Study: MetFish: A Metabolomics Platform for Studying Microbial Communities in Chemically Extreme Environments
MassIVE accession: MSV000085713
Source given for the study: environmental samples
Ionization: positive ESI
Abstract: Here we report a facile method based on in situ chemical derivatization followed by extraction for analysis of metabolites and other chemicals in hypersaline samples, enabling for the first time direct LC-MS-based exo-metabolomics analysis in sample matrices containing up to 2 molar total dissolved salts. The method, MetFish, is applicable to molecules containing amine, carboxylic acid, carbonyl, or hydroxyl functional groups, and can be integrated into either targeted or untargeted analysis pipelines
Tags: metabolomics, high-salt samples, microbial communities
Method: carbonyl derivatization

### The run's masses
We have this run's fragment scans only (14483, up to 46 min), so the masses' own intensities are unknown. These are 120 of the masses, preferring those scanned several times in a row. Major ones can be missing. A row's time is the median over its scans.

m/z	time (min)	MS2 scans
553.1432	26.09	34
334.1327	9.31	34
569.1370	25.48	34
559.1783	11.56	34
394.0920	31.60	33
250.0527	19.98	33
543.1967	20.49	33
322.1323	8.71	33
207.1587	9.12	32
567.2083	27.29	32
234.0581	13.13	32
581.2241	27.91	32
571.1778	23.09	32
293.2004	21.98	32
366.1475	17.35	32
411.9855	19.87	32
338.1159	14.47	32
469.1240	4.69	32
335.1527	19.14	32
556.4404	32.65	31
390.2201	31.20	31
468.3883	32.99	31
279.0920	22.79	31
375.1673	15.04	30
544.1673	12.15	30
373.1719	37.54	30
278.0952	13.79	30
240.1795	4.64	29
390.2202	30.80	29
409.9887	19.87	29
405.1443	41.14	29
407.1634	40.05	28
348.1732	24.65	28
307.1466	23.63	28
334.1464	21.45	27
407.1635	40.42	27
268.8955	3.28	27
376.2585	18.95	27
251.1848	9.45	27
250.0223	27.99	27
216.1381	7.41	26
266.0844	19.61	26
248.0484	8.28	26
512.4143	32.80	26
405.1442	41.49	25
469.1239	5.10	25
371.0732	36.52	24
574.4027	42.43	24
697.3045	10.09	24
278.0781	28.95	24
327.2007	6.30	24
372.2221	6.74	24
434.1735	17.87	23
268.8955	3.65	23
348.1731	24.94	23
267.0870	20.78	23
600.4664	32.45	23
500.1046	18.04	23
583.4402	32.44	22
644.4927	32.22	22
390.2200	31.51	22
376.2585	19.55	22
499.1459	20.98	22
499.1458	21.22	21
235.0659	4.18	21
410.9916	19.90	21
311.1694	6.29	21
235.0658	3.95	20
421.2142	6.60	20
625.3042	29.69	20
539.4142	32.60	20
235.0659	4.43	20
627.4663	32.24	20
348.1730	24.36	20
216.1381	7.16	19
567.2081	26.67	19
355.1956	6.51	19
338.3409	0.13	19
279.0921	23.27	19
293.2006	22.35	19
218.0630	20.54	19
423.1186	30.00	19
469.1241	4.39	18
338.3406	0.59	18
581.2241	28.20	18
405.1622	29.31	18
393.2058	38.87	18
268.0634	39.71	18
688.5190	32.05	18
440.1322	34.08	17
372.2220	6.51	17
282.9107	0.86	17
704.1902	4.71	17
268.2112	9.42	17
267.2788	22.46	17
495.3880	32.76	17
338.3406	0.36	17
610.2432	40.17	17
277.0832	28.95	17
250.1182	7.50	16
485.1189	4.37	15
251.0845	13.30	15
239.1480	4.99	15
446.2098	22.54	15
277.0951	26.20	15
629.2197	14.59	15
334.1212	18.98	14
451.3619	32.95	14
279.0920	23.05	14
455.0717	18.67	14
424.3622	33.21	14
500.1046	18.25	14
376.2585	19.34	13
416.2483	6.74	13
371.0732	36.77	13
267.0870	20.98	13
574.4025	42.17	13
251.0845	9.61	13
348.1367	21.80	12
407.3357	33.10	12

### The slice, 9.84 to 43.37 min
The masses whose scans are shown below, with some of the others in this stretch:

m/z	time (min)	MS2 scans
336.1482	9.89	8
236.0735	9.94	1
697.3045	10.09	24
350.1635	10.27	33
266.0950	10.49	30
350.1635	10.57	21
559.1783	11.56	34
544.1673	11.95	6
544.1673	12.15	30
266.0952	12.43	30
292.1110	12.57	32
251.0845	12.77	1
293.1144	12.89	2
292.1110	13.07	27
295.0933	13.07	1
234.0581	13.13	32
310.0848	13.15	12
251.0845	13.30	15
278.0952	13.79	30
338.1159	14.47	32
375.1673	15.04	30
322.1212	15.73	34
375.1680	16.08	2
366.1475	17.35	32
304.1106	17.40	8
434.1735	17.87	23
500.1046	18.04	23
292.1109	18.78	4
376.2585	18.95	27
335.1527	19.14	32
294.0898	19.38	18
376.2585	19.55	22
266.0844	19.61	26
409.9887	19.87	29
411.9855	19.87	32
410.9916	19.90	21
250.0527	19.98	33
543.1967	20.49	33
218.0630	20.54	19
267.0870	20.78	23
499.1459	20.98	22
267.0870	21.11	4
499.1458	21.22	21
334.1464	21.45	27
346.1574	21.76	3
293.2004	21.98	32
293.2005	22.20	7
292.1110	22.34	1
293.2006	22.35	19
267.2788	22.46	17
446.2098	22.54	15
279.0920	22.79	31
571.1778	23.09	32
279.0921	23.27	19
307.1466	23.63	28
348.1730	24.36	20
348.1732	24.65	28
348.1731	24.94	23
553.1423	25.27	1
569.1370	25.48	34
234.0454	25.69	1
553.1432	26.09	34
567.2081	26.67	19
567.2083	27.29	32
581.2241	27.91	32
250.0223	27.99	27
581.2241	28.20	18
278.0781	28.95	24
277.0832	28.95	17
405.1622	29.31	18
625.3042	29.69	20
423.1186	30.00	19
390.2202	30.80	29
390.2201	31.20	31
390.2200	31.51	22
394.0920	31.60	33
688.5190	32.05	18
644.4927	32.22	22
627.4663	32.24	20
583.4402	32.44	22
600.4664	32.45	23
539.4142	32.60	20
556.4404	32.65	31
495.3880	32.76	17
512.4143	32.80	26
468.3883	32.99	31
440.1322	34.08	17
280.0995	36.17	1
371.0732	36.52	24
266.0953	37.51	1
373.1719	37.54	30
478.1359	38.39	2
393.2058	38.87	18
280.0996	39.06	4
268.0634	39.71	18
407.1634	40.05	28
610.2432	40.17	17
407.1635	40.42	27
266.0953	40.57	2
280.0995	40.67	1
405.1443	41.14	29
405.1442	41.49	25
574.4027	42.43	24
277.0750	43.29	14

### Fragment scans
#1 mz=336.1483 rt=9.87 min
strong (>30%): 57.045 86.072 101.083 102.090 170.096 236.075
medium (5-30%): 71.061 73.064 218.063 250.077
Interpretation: Ion formula probably C15H22N5O2S+. Confidence 0.76.
Assigned peaks: 250.077 C10H12N5OS+ (loss of C5H10O) | 218.063 C12H12NOS+ | 86.072 C3H8N3+ | 71.061 C3H7N2+ | 57.045 C2H5N2+

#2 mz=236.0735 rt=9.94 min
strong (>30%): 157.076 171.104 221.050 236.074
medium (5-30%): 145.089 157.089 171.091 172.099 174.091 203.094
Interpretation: C12H14NO2S+; most likely C12H13NO2S as [M+H]+. No structure assigned. Confidence 0.90.
Ranked candidates for C12H13NO2S [M+H]+: 5-(dimethylamino)naphthalene-1-sulfinic acid, CN(C)c1cccc2c(S(=O)O)cccc12 45% | other 55%

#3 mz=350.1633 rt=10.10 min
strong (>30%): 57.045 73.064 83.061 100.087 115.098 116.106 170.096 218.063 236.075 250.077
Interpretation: Ion formula probably C16H24N5O2S+. Confidence 0.76.
Assigned peaks: 250.077 C10H12N5OS+ | 218.063 C12H12NOS+ | 115.098 C4H11N4+ | 100.087 C4H10N3+ | 83.061 C4H7N2+ | 73.064 C4H9O+ | 57.045 C2H5N2+

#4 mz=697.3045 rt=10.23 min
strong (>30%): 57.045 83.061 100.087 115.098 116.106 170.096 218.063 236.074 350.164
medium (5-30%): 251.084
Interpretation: By mass alone: 57.045 C2H5N2+.

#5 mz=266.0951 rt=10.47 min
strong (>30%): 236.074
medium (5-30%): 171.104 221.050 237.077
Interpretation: Likely metal adduct ion. Confidence 0.78.

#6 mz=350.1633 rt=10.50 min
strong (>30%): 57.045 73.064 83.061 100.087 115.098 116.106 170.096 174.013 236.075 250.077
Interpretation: Ion formula probably C16H24N5O2S+. Confidence 0.76.
Assigned peaks: 250.077 C10H12N5OS+ | 115.098 C4H11N4+ | 100.087 C4H10N3+ | 83.061 C4H7N2+ | 73.064 C4H9O+ | 57.045 C2H5N2+

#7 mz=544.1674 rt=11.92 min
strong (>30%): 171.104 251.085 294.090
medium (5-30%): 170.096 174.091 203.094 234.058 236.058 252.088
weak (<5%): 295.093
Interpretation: Formula candidates: C23H30NO14+ 0.23.

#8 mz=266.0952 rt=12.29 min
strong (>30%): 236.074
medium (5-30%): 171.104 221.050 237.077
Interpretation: Likely metal adduct ion. Confidence 0.78.

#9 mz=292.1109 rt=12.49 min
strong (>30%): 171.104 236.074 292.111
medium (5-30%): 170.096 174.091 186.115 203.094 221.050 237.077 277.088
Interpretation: [M+H]+ of C14H17N3O2S; best candidate, uncertain: CC=NNS(=O)(=O)c1cccc2c(N(C)C)cccc12. Confidence 0.57.
Ranked candidates for C14H17N3O2S [M+H]+: CC=NNS(=O)(=O)c1cccc2c(N(C)C)cccc12 57% | other 43%

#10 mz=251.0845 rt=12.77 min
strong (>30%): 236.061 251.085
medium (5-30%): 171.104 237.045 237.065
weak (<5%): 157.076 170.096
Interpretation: [M+H]+ of C12H14N2O2S, probably Dansylamide, CN(C)c1cccc2c(S(N)(=O)=O)cccc12. Confidence 0.77.
Assigned peaks: 251.085 C12H15N2O2S+ precursor | 157.076 C10H9N2+ (loss of C2H6O2S)
Ranked candidates for C12H14N2O2S [M+H]+: Dansylamide, CN(C)c1cccc2c(S(N)(=O)=O)cccc12 77% | other 23%

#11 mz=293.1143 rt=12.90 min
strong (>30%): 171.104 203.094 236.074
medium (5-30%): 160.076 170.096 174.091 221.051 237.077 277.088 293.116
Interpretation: [M+H]+ of C14H17N3O2S; best candidate, uncertain: CC=NNS(=O)(=O)c1cccc2c(N(C)C)cccc12. The selected precursor is its M+1 isotope peak. Confidence 0.51.

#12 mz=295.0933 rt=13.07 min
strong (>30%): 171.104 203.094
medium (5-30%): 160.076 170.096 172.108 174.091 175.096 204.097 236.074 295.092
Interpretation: C13H16N3O3S+; most likely C13H15N3O3S as [M+H]+. No structure assigned. The selected precursor is its M+1 isotope peak. Confidence 0.84.

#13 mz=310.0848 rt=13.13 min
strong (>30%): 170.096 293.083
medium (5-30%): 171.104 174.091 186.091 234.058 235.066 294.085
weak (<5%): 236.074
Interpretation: Probably not a sample metabolite as such: calcium adduct ion, CaC9H21N3O4Cl+. Confidence 0.51.

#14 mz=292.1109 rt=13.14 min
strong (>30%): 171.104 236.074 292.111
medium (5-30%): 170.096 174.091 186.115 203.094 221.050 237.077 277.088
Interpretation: [M+H]+ of C14H17N3O2S; best candidate, uncertain: CC=NNS(=O)(=O)c1cccc2c(N(C)C)cccc12. Confidence 0.57.
Ranked candidates for C14H17N3O2S [M+H]+: CC=NNS(=O)(=O)c1cccc2c(N(C)C)cccc12 57% | other 43%

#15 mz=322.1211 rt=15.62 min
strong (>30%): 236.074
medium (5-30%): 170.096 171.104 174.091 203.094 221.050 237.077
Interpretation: Ion formula probably C15H20N3O3S+. Confidence 0.69.

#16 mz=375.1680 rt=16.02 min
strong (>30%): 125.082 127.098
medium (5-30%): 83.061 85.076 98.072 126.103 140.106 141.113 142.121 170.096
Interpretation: By mass alone: 85.076 C4H9N2+.

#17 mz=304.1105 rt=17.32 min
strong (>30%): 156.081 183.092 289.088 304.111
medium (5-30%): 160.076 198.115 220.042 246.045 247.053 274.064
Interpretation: C15H18N3O2S+; most likely C15H17N3O2S as [M+H]+. No structure assigned. Confidence 0.88.
Assigned peaks: 304.111 C15H18N3O2S+ precursor | 274.064 C13H12N3O2S+ (loss of C2H6) | 247.053 C12H11N2O2S+ (loss of C3H7N) | 220.042 C11H10NO2S+ (loss of C4H8N2) | 183.092 C12H11N2+ | 160.076 C10H10NO+ | 156.081 C11H10N+

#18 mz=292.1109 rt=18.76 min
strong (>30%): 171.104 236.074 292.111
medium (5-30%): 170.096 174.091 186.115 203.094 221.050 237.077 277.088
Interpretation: [M+H]+ of C14H17N3O2S; best candidate, uncertain: CC=NNS(=O)(=O)c1cccc2c(N(C)C)cccc12. Confidence 0.57.
Ranked candidates for C14H17N3O2S [M+H]+: CC=NNS(=O)(=O)c1cccc2c(N(C)C)cccc12 57% | other 43%

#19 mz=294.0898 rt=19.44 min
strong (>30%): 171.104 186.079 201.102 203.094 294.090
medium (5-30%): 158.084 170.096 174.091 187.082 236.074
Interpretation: C13H16N3O3S+; most likely C13H15N3O3S as [M+H]+. No structure assigned. Confidence 0.90.
Assigned peaks: 294.090 C13H16N3O3S+ precursor | 201.102 C12H13N2O+ (loss of CH3NO2S)

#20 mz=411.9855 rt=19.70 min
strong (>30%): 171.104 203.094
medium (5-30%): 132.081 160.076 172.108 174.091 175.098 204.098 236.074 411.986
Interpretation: Ion formula probably C14H15Cl3N3O3S+. The selected precursor is its M+2 isotope peak. Confidence 0.50.

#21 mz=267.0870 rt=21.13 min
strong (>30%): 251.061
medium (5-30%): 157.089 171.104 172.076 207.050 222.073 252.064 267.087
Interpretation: C13H16NO3S+; most likely C13H15NO3S as [M+H]+. No structure assigned. The selected precursor is its M+1 isotope peak. Confidence 0.79.

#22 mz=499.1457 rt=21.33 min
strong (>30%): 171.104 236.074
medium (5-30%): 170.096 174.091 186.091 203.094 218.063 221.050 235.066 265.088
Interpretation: Ion formula probably C24H27N4O4S2+. Confidence 0.61.
Assigned peaks: 235.066 C10H11N4OS+ | 221.050 C9H9N4OS+ | 218.063 C12H12NOS+ | 186.091 C12H12NO+

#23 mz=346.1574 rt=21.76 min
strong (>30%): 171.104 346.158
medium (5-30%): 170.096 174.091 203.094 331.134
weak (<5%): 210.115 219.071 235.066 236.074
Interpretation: C18H24N3O2S+; most likely C18H23N3O2S as [M+H]+. No structure assigned. Confidence 0.75.

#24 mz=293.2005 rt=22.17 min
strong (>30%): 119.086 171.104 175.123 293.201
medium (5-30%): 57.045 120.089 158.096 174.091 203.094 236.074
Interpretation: C20H25N2+; most likely C20H24N2 as [M+H]+. No structure assigned. Confidence 0.88.
Assigned peaks: 293.201 C20H25N2+ precursor | 175.123 C11H15N2+ | 158.096 C11H12N+ | 119.086 C9H11+ | 57.045 C2H5N2+

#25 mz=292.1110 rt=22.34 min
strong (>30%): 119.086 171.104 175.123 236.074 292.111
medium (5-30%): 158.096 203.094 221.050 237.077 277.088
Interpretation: C14H18N3O2S+; most likely C14H17N3O2S as [M+H]+. No structure assigned. Confidence 0.75. Class: Naphthalenes.
Assigned peaks: 292.111 C14H18N3O2S+ precursor | 175.123 C11H15N2+ | 158.096 C11H12N+ | 119.086 C9H11+
Ranked candidates for C14H17N3O2S [M+H]+: CC=NNS(=O)(=O)c1cccc2c(N(C)C)cccc12 16% | other 84%

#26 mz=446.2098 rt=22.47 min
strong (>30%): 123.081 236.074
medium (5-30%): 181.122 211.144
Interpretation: Formula candidates: C23H32N3O4S+ 0.27.

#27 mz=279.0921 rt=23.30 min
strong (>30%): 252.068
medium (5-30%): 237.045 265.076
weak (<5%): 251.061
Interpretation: Mass differences fit C3H6 to 237.045. Formula candidates: C19H16Cl+ 0.44.

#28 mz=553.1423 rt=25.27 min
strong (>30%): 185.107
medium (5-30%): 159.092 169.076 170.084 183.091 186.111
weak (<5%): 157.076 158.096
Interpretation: Ion formula probably C24H25N8O4S2+. Confidence 0.55.
Assigned peaks: 185.107 C12H13N2+ | 159.092 C10H11N2+ | 158.096 C11H12N+ | 157.076 C10H9N2+

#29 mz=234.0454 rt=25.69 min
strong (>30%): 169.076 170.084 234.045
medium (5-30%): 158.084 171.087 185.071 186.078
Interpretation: Formula candidates: C7H13N3O2PS+ 0.29.

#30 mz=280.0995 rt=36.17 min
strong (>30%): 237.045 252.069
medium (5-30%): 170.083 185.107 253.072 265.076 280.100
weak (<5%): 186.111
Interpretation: [M+H]+ of C14H17NO3S; best candidate, uncertain: ethyl 5-(dimethylamino)naphthalene-1-sulfonate, CCOS(=O)(=O)c1cccc2c(N(C)C)cccc12. Confidence 0.66.
Assigned peaks: 280.100 C14H18NO3S+ precursor | 252.069 C12H14NO3S+ (loss of C2H4) | 170.083 C8H12NO3+
Ranked candidates for C14H17NO3S [M+H]+: ethyl 5-(dimethylamino)naphthalene-1-sulfonate, CCOS(=O)(=O)c1cccc2c(N(C)C)cccc12 66% | other 34%

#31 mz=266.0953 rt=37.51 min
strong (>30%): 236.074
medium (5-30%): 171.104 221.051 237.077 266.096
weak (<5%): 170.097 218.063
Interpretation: Likely metal adduct ion. Confidence 0.78.

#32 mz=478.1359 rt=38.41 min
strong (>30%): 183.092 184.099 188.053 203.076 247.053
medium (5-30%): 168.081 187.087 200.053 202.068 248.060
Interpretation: Formula candidates: C19H28NO11S+ 0.09.

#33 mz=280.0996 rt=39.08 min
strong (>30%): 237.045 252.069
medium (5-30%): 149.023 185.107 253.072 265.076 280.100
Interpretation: [M+H]+ of C14H17NO3S; best candidate, uncertain: ethyl 5-(dimethylamino)naphthalene-1-sulfonate, CCOS(=O)(=O)c1cccc2c(N(C)C)cccc12. Confidence 0.66.
Assigned peaks: 280.100 C14H18NO3S+ precursor | 252.069 C12H14NO3S+ (loss of C2H4) | 149.023 C8H5O3+
Ranked candidates for C14H17NO3S [M+H]+: ethyl 5-(dimethylamino)naphthalene-1-sulfonate, CCOS(=O)(=O)c1cccc2c(N(C)C)cccc12 66% | other 34%

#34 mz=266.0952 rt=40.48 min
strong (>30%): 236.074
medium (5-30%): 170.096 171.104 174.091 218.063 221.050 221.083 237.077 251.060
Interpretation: Likely metal adduct ion. Confidence 0.78.

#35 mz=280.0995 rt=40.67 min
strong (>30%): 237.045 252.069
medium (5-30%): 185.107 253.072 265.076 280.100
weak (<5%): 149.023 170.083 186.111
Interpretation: [M+H]+ of C14H17NO3S; best candidate, uncertain: ethyl 5-(dimethylamino)naphthalene-1-sulfonate, CCOS(=O)(=O)c1cccc2c(N(C)C)cccc12. Confidence 0.65.
Assigned peaks: 280.100 C14H18NO3S+ precursor | 252.069 C12H14NO3S+ (loss of C2H4) | 170.083 C8H12NO3+ | 149.023 C8H5O3+
Ranked candidates for C14H17NO3S [M+H]+: ethyl 5-(dimethylamino)naphthalene-1-sulfonate, CCOS(=O)(=O)c1cccc2c(N(C)C)cccc12 65% | other 35%

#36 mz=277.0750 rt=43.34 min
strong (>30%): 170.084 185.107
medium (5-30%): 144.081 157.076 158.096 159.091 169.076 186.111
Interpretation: Probably not a sample metabolite as such: calcium adduct ion, CaC14H13N4+. Confidence 0.53.

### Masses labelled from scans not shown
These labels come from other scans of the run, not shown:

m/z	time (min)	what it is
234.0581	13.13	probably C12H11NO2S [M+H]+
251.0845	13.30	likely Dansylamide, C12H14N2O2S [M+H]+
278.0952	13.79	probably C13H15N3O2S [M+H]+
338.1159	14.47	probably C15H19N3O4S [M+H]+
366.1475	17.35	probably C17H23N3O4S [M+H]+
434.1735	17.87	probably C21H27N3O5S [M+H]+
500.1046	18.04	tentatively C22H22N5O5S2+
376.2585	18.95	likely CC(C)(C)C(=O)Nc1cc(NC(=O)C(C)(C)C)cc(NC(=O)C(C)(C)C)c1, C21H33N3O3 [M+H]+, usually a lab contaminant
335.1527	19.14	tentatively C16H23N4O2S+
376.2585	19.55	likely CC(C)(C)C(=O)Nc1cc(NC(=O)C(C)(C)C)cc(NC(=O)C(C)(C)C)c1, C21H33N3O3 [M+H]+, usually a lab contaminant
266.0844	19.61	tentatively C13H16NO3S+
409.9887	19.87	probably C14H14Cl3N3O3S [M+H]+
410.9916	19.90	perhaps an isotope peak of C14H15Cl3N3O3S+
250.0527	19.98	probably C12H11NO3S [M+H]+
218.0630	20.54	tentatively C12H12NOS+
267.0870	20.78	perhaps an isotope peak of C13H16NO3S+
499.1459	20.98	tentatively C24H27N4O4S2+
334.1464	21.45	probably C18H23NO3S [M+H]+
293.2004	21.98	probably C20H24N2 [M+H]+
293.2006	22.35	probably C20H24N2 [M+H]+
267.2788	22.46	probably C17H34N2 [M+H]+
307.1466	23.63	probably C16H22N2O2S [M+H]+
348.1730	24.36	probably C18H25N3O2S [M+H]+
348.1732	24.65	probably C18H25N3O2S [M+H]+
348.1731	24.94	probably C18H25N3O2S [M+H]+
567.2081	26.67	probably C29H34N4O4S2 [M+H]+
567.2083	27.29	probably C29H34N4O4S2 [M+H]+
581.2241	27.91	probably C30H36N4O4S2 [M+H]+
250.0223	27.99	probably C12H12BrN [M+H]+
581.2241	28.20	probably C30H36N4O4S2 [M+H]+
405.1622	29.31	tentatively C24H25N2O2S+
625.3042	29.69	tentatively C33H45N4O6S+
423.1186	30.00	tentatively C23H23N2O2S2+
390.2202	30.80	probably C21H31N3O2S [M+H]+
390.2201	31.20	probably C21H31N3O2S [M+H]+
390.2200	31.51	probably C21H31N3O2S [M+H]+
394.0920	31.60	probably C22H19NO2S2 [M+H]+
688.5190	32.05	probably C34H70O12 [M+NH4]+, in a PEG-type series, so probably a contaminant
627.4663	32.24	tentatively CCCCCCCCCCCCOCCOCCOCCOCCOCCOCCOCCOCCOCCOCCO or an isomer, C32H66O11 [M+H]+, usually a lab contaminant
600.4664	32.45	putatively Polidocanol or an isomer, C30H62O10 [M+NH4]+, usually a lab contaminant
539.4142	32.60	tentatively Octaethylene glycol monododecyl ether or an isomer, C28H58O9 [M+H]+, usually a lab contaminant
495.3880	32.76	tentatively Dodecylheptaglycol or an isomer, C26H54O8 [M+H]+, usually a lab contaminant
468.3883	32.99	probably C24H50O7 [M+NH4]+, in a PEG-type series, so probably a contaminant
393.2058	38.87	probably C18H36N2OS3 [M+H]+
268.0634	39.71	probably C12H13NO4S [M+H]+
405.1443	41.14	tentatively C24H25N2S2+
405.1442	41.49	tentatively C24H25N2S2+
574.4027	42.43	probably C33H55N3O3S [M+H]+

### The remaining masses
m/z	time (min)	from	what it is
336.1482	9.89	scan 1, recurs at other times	tentatively C15H22N5O2S+ (perhaps background, or a peak's tail)
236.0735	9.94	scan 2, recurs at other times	probably C12H13NO2S [M+H]+ (perhaps background, or a peak's tail)
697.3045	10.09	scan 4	unlabelled
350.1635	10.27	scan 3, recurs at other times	tentatively C16H24N5O2S+ (perhaps background, or a peak's tail)
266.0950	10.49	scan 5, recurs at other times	probably a metal adduct ion (perhaps background, or a peak's tail)
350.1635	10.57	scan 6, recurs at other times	tentatively C16H24N5O2S+ (perhaps background, or a peak's tail)
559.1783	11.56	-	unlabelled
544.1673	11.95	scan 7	unlabelled
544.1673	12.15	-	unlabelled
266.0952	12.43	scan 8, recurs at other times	probably a metal adduct ion (perhaps background, or a peak's tail)
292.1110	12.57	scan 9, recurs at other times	tentatively CC=NNS(=O)(=O)c1cccc2c(N(C)C)cccc12, C14H17N3O2S [M+H]+ (perhaps background, or a peak's tail)
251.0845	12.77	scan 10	likely Dansylamide, C12H14N2O2S [M+H]+
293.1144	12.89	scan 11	perhaps an isotope peak of C14H18N3O2S+
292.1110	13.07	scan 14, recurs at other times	tentatively CC=NNS(=O)(=O)c1cccc2c(N(C)C)cccc12, C14H17N3O2S [M+H]+ (perhaps background, or a peak's tail)
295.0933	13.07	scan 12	perhaps an isotope peak of C13H16N3O3S+
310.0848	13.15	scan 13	probably a calcium adduct ion
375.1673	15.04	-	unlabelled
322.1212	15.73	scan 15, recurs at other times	tentatively C15H20N3O3S+ (perhaps background, or a peak's tail)
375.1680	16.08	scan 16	unlabelled
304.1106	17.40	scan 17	probably C15H17N3O2S [M+H]+
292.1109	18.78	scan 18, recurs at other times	tentatively CC=NNS(=O)(=O)c1cccc2c(N(C)C)cccc12, C14H17N3O2S [M+H]+ (perhaps background, or a peak's tail)
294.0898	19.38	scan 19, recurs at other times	probably C13H15N3O3S [M+H]+ (perhaps background, or a peak's tail)
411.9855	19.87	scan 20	perhaps an isotope peak of C14H15Cl3N3O3S+
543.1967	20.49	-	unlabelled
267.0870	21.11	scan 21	perhaps an isotope peak of C13H16NO3S+
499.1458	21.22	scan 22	tentatively C24H27N4O4S2+
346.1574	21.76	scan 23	probably C18H23N3O2S [M+H]+
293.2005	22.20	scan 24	probably C20H24N2 [M+H]+
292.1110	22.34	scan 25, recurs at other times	probably C14H17N3O2S [M+H]+ (perhaps background, or a peak's tail)
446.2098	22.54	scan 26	unlabelled
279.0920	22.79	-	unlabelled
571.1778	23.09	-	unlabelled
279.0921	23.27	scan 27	unlabelled
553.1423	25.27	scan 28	tentatively C24H25N8O4S2+
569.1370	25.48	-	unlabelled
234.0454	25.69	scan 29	unlabelled
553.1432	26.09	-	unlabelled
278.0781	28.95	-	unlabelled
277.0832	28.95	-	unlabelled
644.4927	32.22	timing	probably [M+NH4]+ of the molecule that gives 627.4663 (tentatively CCCCCCCCCCCCOCCOCCOCCOCCOCCOCCOCCOCCOCCOCCO or an isomer), usually a lab contaminant
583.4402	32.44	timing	probably [M+H]+ of the molecule that gives 600.4664 (putatively Polidocanol or an isomer), usually a lab contaminant
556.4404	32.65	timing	probably [M+NH4]+ of the molecule that gives 539.4142 (tentatively Octaethylene glycol monododecyl ether or an isomer), usually a lab contaminant
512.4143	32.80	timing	probably [M+NH4]+ of the molecule that gives 495.3880 (tentatively Dodecylheptaglycol or an isomer), usually a lab contaminant
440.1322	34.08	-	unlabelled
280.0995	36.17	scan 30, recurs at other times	tentatively ethyl 5-(dimethylamino)naphthalene-1-sulfonate, C14H17NO3S [M+H]+ (perhaps background, or a peak's tail)
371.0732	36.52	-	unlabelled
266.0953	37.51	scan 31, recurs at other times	probably a metal adduct ion (perhaps background, or a peak's tail)
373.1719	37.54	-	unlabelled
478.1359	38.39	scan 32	unlabelled
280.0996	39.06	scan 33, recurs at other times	tentatively ethyl 5-(dimethylamino)naphthalene-1-sulfonate, C14H17NO3S [M+H]+ (perhaps background, or a peak's tail)
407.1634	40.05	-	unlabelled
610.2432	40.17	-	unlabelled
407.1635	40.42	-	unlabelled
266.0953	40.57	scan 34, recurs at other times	probably a metal adduct ion (perhaps background, or a peak's tail)
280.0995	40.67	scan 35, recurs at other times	tentatively ethyl 5-(dimethylamino)naphthalene-1-sulfonate, C14H17NO3S [M+H]+ (perhaps background, or a peak's tail)
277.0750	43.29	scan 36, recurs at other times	probably a calcium adduct ion (perhaps background, or a peak's tail)

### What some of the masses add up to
- At 32.24 min, 2 masses probably come from one molecule, tentatively CCCCCCCCCCCCOCCOCCOCCOCCOCCOCCOCCOCCOCCOCCO or an isomer (C32H66O11), usually a lab contaminant: 627.4663 [M+H]+ and 644.4927 [M+NH4]+.
- At 32.45 min, 2 masses probably come from one molecule, putatively Polidocanol or an isomer (C30H62O10), usually a lab contaminant: 600.4664 [M+NH4]+ and 583.4402 [M+H]+.
- At 32.60 min, 2 masses probably come from one molecule, tentatively Octaethylene glycol monododecyl ether or an isomer (C28H58O9), usually a lab contaminant: 539.4142 [M+H]+ and 556.4404 [M+NH4]+.
- At 32.76 min, 2 masses probably come from one molecule, tentatively Dodecylheptaglycol or an isomer (C26H54O8), usually a lab contaminant: 495.3880 [M+H]+ and 512.4143 [M+NH4]+.